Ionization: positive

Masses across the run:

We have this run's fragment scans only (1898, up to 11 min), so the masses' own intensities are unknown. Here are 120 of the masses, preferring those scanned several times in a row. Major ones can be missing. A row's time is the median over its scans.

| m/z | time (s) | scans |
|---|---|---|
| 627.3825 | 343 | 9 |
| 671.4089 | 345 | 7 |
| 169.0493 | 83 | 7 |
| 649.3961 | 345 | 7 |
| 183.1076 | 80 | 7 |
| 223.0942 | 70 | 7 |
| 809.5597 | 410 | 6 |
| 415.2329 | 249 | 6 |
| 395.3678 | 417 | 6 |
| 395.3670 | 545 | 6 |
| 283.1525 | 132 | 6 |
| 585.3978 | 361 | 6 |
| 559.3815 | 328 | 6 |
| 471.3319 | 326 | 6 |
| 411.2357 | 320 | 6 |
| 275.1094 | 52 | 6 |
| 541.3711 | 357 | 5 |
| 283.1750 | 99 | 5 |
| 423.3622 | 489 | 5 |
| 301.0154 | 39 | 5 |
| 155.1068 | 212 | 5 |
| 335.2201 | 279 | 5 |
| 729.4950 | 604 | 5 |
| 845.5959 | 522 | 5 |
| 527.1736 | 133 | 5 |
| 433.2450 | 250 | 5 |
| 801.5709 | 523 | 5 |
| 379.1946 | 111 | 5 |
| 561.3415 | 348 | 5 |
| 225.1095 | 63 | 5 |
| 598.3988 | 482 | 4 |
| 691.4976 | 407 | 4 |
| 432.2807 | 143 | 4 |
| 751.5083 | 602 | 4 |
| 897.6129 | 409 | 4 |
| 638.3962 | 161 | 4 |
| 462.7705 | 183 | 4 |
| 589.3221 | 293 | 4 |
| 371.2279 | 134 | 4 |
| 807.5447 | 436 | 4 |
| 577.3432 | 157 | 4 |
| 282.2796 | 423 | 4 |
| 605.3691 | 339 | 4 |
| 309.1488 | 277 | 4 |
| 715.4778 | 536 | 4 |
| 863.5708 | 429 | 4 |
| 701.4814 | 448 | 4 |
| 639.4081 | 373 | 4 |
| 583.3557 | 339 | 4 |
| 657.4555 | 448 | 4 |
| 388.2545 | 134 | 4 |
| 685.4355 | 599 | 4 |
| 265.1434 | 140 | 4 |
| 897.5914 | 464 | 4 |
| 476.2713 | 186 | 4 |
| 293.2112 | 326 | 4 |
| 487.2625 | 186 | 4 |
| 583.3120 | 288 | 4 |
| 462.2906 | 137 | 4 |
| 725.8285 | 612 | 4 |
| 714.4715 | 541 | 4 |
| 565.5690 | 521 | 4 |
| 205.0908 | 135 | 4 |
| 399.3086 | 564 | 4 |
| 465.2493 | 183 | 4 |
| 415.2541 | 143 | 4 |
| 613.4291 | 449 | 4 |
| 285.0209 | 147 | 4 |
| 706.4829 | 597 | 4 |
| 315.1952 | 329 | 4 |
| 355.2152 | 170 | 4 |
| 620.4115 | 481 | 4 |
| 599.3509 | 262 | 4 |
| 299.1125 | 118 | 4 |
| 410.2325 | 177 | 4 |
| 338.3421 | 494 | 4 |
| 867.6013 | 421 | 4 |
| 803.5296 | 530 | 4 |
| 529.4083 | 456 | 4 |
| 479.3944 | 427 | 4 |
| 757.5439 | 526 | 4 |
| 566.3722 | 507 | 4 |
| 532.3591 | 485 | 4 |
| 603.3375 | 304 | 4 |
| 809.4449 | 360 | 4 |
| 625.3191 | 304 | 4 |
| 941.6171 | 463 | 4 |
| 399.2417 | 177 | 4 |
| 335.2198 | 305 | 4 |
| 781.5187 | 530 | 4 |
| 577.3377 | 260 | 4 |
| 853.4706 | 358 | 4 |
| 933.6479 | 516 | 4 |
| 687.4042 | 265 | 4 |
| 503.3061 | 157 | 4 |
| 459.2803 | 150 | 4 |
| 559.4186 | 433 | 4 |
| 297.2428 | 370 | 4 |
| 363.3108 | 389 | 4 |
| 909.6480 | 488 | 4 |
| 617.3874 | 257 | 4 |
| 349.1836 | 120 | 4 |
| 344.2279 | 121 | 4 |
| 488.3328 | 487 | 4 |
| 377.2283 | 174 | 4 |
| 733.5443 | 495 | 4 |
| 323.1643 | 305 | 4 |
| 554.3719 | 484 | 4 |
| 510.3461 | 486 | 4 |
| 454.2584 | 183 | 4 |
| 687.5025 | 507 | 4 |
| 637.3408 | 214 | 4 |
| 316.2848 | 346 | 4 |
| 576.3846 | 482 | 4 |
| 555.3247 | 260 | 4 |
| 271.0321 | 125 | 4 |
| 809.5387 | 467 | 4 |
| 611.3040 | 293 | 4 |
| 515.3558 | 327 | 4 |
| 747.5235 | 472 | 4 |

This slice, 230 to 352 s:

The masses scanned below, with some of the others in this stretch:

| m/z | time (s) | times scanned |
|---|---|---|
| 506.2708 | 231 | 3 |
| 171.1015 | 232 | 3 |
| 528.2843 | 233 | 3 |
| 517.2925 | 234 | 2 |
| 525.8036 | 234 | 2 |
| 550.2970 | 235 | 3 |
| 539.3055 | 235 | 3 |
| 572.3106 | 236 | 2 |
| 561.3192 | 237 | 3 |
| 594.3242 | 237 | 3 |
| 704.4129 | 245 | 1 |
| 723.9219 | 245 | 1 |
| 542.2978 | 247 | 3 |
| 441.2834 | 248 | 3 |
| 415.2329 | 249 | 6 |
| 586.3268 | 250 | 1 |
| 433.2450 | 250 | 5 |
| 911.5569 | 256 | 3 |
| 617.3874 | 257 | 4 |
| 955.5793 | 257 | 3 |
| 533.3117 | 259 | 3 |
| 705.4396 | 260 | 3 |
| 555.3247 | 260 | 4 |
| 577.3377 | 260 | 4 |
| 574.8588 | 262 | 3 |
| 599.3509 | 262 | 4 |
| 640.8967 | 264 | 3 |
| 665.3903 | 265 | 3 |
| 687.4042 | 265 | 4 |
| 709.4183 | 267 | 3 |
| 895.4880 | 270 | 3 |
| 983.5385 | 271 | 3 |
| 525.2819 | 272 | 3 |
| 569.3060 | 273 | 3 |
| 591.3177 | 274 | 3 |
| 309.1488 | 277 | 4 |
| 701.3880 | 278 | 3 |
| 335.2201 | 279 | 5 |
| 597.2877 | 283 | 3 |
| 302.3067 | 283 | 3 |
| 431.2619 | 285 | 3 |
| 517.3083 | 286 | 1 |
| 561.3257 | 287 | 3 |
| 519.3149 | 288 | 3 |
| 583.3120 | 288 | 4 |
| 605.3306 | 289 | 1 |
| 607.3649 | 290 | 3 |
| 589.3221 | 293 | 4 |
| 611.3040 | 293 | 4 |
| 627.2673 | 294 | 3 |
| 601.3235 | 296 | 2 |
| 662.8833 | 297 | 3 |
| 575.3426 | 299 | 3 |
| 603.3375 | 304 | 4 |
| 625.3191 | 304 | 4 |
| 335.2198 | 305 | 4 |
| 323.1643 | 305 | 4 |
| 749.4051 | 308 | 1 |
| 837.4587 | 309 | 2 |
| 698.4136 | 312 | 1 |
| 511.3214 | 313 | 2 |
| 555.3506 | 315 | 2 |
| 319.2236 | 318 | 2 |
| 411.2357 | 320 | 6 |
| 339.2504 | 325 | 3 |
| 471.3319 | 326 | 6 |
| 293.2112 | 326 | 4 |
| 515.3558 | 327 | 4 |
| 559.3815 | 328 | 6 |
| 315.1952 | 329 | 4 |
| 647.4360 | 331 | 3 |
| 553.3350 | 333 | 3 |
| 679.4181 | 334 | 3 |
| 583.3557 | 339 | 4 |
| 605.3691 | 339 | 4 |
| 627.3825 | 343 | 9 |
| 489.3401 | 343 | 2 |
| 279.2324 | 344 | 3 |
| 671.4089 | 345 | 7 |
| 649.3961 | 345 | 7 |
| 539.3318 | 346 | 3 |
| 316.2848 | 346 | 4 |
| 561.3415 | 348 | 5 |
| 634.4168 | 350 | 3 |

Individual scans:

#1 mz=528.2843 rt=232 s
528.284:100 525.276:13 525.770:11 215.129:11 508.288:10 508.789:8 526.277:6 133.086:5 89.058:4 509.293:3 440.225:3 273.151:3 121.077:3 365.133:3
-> Low-mass fragments fit 133.086 C6H13O3+. Possible markers: 133.086 (polyethylene glycol unit).

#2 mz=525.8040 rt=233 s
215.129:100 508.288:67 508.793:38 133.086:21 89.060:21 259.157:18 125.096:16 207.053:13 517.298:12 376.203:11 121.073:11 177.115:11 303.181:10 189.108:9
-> Low-mass fragments fit 125.096 C8H13O+, 89.060 C4H9O2+. Possible markers: 89.060 (polyethylene glycol unit).

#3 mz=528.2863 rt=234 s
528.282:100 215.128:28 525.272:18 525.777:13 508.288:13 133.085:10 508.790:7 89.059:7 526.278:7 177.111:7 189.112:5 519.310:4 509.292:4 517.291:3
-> Low-mass fragments fit 89.059 C4H9O2+. Possible markers: 89.059 (polyethylene glycol unit).

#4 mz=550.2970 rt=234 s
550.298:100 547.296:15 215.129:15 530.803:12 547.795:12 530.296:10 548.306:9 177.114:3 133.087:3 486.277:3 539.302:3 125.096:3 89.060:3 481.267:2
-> Low-mass fragments fit 125.096 C8H13O+, 89.060 C4H9O2+. Possible markers: 89.060 (polyethylene glycol unit).

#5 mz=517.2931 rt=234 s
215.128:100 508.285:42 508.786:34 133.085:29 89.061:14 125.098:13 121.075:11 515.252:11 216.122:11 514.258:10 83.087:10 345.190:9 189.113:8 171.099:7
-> Low-mass fragments fit 121.075 C7H9N2+.

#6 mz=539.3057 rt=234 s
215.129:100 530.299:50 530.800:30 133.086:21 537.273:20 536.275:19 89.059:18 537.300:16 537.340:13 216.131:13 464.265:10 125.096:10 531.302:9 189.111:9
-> Low-mass fragments fit 133.086 C6H13O3+, 125.096 C8H13O+, 89.059 C4H9O2+. Possible markers: 133.086 (polyethylene glycol unit), 89.059 (polyethylene glycol unit).

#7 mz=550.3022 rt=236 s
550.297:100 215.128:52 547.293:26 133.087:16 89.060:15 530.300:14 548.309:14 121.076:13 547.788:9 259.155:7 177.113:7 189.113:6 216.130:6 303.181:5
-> Low-mass fragments fit 121.076 C7H9N2+, 89.060 C4H9O2+. Possible markers: 89.060 (polyethylene glycol unit).

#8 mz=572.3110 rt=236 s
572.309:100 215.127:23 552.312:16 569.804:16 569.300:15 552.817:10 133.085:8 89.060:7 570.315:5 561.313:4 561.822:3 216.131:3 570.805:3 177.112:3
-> Low-mass fragments fit 89.060 C4H9O2+. Possible markers: 89.060 (polyethylene glycol unit).

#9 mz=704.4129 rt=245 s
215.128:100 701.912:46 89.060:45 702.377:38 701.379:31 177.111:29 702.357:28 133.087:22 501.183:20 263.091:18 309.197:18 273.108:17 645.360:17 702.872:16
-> Low-mass fragments fit 89.060 C4H9O2+. Possible markers: 89.060 (polyethylene glycol unit).

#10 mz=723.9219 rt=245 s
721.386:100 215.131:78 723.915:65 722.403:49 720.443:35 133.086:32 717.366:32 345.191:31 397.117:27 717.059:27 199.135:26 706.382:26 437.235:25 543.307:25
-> Low-mass fragments fit 133.086 C6H13O3+. Possible markers: 133.086 (polyethylene glycol unit).

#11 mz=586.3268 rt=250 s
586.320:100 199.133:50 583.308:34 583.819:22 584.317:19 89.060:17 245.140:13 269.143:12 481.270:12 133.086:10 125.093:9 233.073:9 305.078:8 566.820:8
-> Low-mass fragments fit 133.086 C6H13O3+, 89.060 C4H9O2+. Possible markers: 133.086 (polyethylene glycol unit), 89.060 (polyethylene glycol unit).

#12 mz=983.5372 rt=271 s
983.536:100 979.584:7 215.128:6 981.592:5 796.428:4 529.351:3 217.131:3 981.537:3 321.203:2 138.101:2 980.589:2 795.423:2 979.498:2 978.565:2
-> No annotation.

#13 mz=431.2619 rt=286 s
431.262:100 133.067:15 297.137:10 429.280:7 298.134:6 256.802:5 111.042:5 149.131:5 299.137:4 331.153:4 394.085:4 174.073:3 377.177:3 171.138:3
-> Tentative composition C20H40NaO8+. This ion alone may not settle the call.

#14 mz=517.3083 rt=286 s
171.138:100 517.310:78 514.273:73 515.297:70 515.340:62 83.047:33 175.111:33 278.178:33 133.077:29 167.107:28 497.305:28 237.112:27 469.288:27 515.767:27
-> Low-mass fragments fit 171.138 C10H19O2+, 167.107 C10H15O2+.

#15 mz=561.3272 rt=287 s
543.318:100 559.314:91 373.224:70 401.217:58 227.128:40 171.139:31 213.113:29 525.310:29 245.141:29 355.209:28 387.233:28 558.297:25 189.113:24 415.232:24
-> Composition C28H49O11+; not identified further. This scan alone may not settle the call.

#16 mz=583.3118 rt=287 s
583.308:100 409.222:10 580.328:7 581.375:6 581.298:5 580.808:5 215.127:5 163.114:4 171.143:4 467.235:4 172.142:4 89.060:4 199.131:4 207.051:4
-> Tentative composition C28H48NaO11+. This ion alone may not settle the call.

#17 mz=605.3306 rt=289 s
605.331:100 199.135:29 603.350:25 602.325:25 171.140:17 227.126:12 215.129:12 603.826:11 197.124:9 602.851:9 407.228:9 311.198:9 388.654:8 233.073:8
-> No annotation.

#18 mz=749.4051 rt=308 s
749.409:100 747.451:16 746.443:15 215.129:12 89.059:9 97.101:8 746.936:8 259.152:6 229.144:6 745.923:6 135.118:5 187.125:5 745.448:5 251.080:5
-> Low-mass fragments fit 97.101 C7H13+, 89.059 C4H9O2+. Possible markers: 89.059 (polyethylene glycol unit).

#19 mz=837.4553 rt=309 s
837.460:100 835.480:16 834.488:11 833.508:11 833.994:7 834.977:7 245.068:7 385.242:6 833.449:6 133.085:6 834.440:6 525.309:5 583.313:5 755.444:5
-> No confident match or formula.

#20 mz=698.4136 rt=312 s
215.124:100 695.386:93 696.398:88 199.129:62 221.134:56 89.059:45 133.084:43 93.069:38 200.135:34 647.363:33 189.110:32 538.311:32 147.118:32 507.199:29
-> Low-mass fragments fit 93.069 C7H9+, 89.059 C4H9O2+. Possible markers: 89.059 (polyethylene glycol unit).

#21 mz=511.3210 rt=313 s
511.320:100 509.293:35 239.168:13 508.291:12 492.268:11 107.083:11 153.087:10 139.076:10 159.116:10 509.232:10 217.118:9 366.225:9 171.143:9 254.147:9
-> Low-mass fragments fit 159.116 C12H15+.

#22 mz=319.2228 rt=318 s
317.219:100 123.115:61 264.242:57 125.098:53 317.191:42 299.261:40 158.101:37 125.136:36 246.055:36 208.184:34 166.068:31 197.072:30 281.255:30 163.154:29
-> Unknown.

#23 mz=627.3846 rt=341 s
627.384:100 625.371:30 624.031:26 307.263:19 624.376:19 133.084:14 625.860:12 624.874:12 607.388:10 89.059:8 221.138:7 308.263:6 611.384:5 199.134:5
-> Tentative composition C35H56NaO8+. This scan alone may not settle the call.

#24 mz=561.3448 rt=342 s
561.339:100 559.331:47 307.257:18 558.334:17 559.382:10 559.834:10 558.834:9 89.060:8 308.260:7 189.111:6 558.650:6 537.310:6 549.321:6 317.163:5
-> Tentative composition C32H49O8+. This scan alone may not settle the call.

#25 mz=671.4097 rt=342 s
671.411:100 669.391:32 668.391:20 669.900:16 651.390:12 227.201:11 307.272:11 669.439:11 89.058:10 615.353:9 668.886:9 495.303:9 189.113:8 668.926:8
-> Tentative composition C37H60NaO9+. This scan alone may not settle the call.

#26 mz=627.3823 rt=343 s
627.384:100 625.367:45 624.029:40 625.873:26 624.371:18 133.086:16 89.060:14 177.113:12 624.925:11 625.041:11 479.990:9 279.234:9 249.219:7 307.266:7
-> Low-mass fragments fit 133.086 C6H13O3+, 89.060 C4H9O2+. Possible markers: 133.086 (polyethylene glycol unit), 89.060 (polyethylene glycol unit).

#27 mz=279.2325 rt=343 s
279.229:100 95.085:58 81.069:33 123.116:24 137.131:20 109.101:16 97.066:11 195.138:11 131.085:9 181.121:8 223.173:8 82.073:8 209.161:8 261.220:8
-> Formula candidates: C18H31O2+, score 0.86. Under C18H31O2+: assigned product ions: 195.138 C12H19O2+, 181.121 C11H17O2+, 131.085 C10H11+, 123.116 C9H15+, 109.101 C8H13+, 95.085 C7H11+, 81.069 C6H9+.

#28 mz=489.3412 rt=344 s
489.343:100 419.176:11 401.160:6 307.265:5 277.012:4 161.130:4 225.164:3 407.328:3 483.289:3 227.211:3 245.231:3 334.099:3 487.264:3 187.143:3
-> Unassigned.

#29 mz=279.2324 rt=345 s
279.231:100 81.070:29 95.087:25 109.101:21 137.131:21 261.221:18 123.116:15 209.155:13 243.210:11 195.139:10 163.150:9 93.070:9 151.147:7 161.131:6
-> Precursor loses H2O to 261.221. Low-mass fragments fit 151.147 C11H19+, 123.116 C9H15+, 109.101 C8H13+, 93.070 C7H9+, 81.070 C6H9+.

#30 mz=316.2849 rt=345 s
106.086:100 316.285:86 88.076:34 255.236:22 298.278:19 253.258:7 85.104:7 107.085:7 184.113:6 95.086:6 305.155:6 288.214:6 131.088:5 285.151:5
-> C18H38NO3+; most likely C18H37NO3 as [M+H]+. No structure assigned. This scan alone may not settle the call. (p = 0.78).
Structure candidates for C18H37NO3 [M+H]+, most likely first: N,N-bis(2-hydroxyethyl)tetradecanamide, CCCCCCCCCCCCCC(=O)N(CCO)CCO: 0.13; none of these: 0.87
Annotated peaks: 88.076: C4H10NO+; 95.086: C7H11+; 106.086: C4H12NO2+; 107.085: C8H11+; 316.285: precursor

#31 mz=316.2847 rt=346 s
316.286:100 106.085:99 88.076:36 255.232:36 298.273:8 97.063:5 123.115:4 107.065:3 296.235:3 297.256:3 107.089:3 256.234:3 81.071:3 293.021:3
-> Formula candidates: C18H38NO3+, score 0.91. If right, neutral C18H37NO3, [M+H]+. Under C18H38NO3+: assigned ions: 298.273 C18H36NO2+, 255.232 C16H31O2+, 106.085 C4H12NO2+, 88.076 C4H10NO+.

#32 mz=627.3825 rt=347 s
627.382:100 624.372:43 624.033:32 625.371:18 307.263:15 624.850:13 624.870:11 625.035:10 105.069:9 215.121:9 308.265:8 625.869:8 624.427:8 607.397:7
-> No annotation.

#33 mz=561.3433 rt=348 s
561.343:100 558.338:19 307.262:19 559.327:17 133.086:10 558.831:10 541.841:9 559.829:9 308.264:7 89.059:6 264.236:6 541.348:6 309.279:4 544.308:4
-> Tentative composition C32H49O8+. This scan alone may not settle the call.

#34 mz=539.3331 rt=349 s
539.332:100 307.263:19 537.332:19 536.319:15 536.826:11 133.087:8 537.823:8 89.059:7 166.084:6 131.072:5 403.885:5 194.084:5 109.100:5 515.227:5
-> Tentative composition C31H48NaO6+. This scan alone may not settle the call.

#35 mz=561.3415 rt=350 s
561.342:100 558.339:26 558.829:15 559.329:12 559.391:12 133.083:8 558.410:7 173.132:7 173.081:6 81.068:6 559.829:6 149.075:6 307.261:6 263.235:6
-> Tentative composition C32H49O8+. This scan alone may not settle the call.

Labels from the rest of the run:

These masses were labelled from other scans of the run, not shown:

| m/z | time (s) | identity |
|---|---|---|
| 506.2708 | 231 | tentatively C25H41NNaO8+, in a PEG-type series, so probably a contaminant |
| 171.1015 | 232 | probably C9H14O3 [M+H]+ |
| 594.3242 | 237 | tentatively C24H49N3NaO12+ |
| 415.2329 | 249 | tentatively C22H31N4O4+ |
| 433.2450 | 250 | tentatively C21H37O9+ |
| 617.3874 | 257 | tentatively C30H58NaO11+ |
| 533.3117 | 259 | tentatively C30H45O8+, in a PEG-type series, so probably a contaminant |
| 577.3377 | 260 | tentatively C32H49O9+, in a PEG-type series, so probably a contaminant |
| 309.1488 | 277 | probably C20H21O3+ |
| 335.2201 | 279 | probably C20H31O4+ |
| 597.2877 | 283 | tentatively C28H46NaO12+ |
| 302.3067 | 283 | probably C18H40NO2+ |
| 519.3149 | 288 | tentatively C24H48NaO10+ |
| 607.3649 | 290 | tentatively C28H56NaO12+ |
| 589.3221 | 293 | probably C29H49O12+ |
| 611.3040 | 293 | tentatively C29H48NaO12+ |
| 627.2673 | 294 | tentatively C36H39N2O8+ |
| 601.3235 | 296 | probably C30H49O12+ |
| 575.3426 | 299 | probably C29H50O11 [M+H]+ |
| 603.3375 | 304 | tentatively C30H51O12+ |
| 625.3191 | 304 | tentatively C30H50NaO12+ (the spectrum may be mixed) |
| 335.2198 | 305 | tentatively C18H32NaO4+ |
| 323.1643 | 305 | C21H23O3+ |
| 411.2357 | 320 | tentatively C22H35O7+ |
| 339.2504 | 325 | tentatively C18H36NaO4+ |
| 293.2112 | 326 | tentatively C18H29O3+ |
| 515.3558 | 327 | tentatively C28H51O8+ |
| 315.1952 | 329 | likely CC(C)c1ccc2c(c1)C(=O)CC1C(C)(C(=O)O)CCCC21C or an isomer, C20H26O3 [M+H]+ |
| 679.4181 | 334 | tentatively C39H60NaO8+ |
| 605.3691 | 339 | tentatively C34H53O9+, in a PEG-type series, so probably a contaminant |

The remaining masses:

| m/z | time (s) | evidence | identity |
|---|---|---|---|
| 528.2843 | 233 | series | probably an ethoxylated polymer, in a series with steps of C2H4O |
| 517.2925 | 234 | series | probably an ethoxylated polymer, in a series with steps of C2H4O |
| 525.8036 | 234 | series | probably an ethoxylated polymer, in a series with steps of C2H4O |
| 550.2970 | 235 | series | probably an ethoxylated polymer, in a series with steps of C2H4O |
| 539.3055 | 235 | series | probably an ethoxylated polymer, in a series with steps of C2H4O |
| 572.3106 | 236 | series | probably an ethoxylated polymer, in a series with steps of C2H4O |
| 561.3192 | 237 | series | probably an ethoxylated polymer, in a series with steps of C2H4O |
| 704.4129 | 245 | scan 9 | no label |
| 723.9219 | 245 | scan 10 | no label |
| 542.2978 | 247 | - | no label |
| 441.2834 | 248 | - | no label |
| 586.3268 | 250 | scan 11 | no label |
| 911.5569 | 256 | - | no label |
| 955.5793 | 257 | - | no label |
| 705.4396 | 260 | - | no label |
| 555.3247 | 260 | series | probably an ethoxylated polymer, in a series with steps of C2H4O |
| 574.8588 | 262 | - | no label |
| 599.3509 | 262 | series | probably an ethoxylated polymer, in a series with steps of C2H4O |
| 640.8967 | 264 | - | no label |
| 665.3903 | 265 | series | probably an ethoxylated polymer, in a series with steps of C2H4O |
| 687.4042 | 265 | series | probably an ethoxylated polymer, in a series with steps of C2H4O |
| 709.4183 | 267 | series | probably an ethoxylated polymer, in a series with steps of C2H4O |
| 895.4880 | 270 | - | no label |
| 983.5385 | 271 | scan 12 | no label |
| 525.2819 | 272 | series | probably an ethoxylated polymer, in a series with steps of C2H4O |
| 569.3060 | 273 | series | probably an ethoxylated polymer, in a series with steps of C2H4O |
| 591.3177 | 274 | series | probably an ethoxylated polymer, in a series with steps of C2H4O |
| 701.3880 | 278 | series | probably an ethoxylated polymer, in a series with steps of C2H4O |
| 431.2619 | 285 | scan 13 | tentatively C20H40NaO8+ |
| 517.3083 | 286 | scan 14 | no label |
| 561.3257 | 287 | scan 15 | probably C28H49O11+ |
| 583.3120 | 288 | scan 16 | tentatively C28H48NaO11+ |
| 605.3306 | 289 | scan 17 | no label |
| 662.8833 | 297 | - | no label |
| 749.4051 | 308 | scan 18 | no label |
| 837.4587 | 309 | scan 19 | no label |
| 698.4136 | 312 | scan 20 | no label |
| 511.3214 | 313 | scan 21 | no label |
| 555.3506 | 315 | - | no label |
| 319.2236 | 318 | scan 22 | no label |
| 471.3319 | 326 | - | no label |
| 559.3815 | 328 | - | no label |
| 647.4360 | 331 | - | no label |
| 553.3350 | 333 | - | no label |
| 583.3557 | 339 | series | probably an ethoxylated polymer, in a series with steps of C2H4O |
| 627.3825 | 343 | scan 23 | tentatively C35H56NaO8+, in a PEG-type series, so probably a contaminant |
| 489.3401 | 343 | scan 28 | no label |
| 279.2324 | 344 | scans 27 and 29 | no label |
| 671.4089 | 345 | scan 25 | tentatively C37H60NaO9+, in a PEG-type series, so probably a contaminant |
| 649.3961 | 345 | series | probably an ethoxylated polymer, in a series with steps of C2H4O |
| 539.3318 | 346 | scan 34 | tentatively C31H48NaO6+ |
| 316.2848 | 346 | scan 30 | probably C18H37NO3 [M+H]+ |
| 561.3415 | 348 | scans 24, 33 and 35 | tentatively C32H49O8+, in a PEG-type series, so probably a contaminant |
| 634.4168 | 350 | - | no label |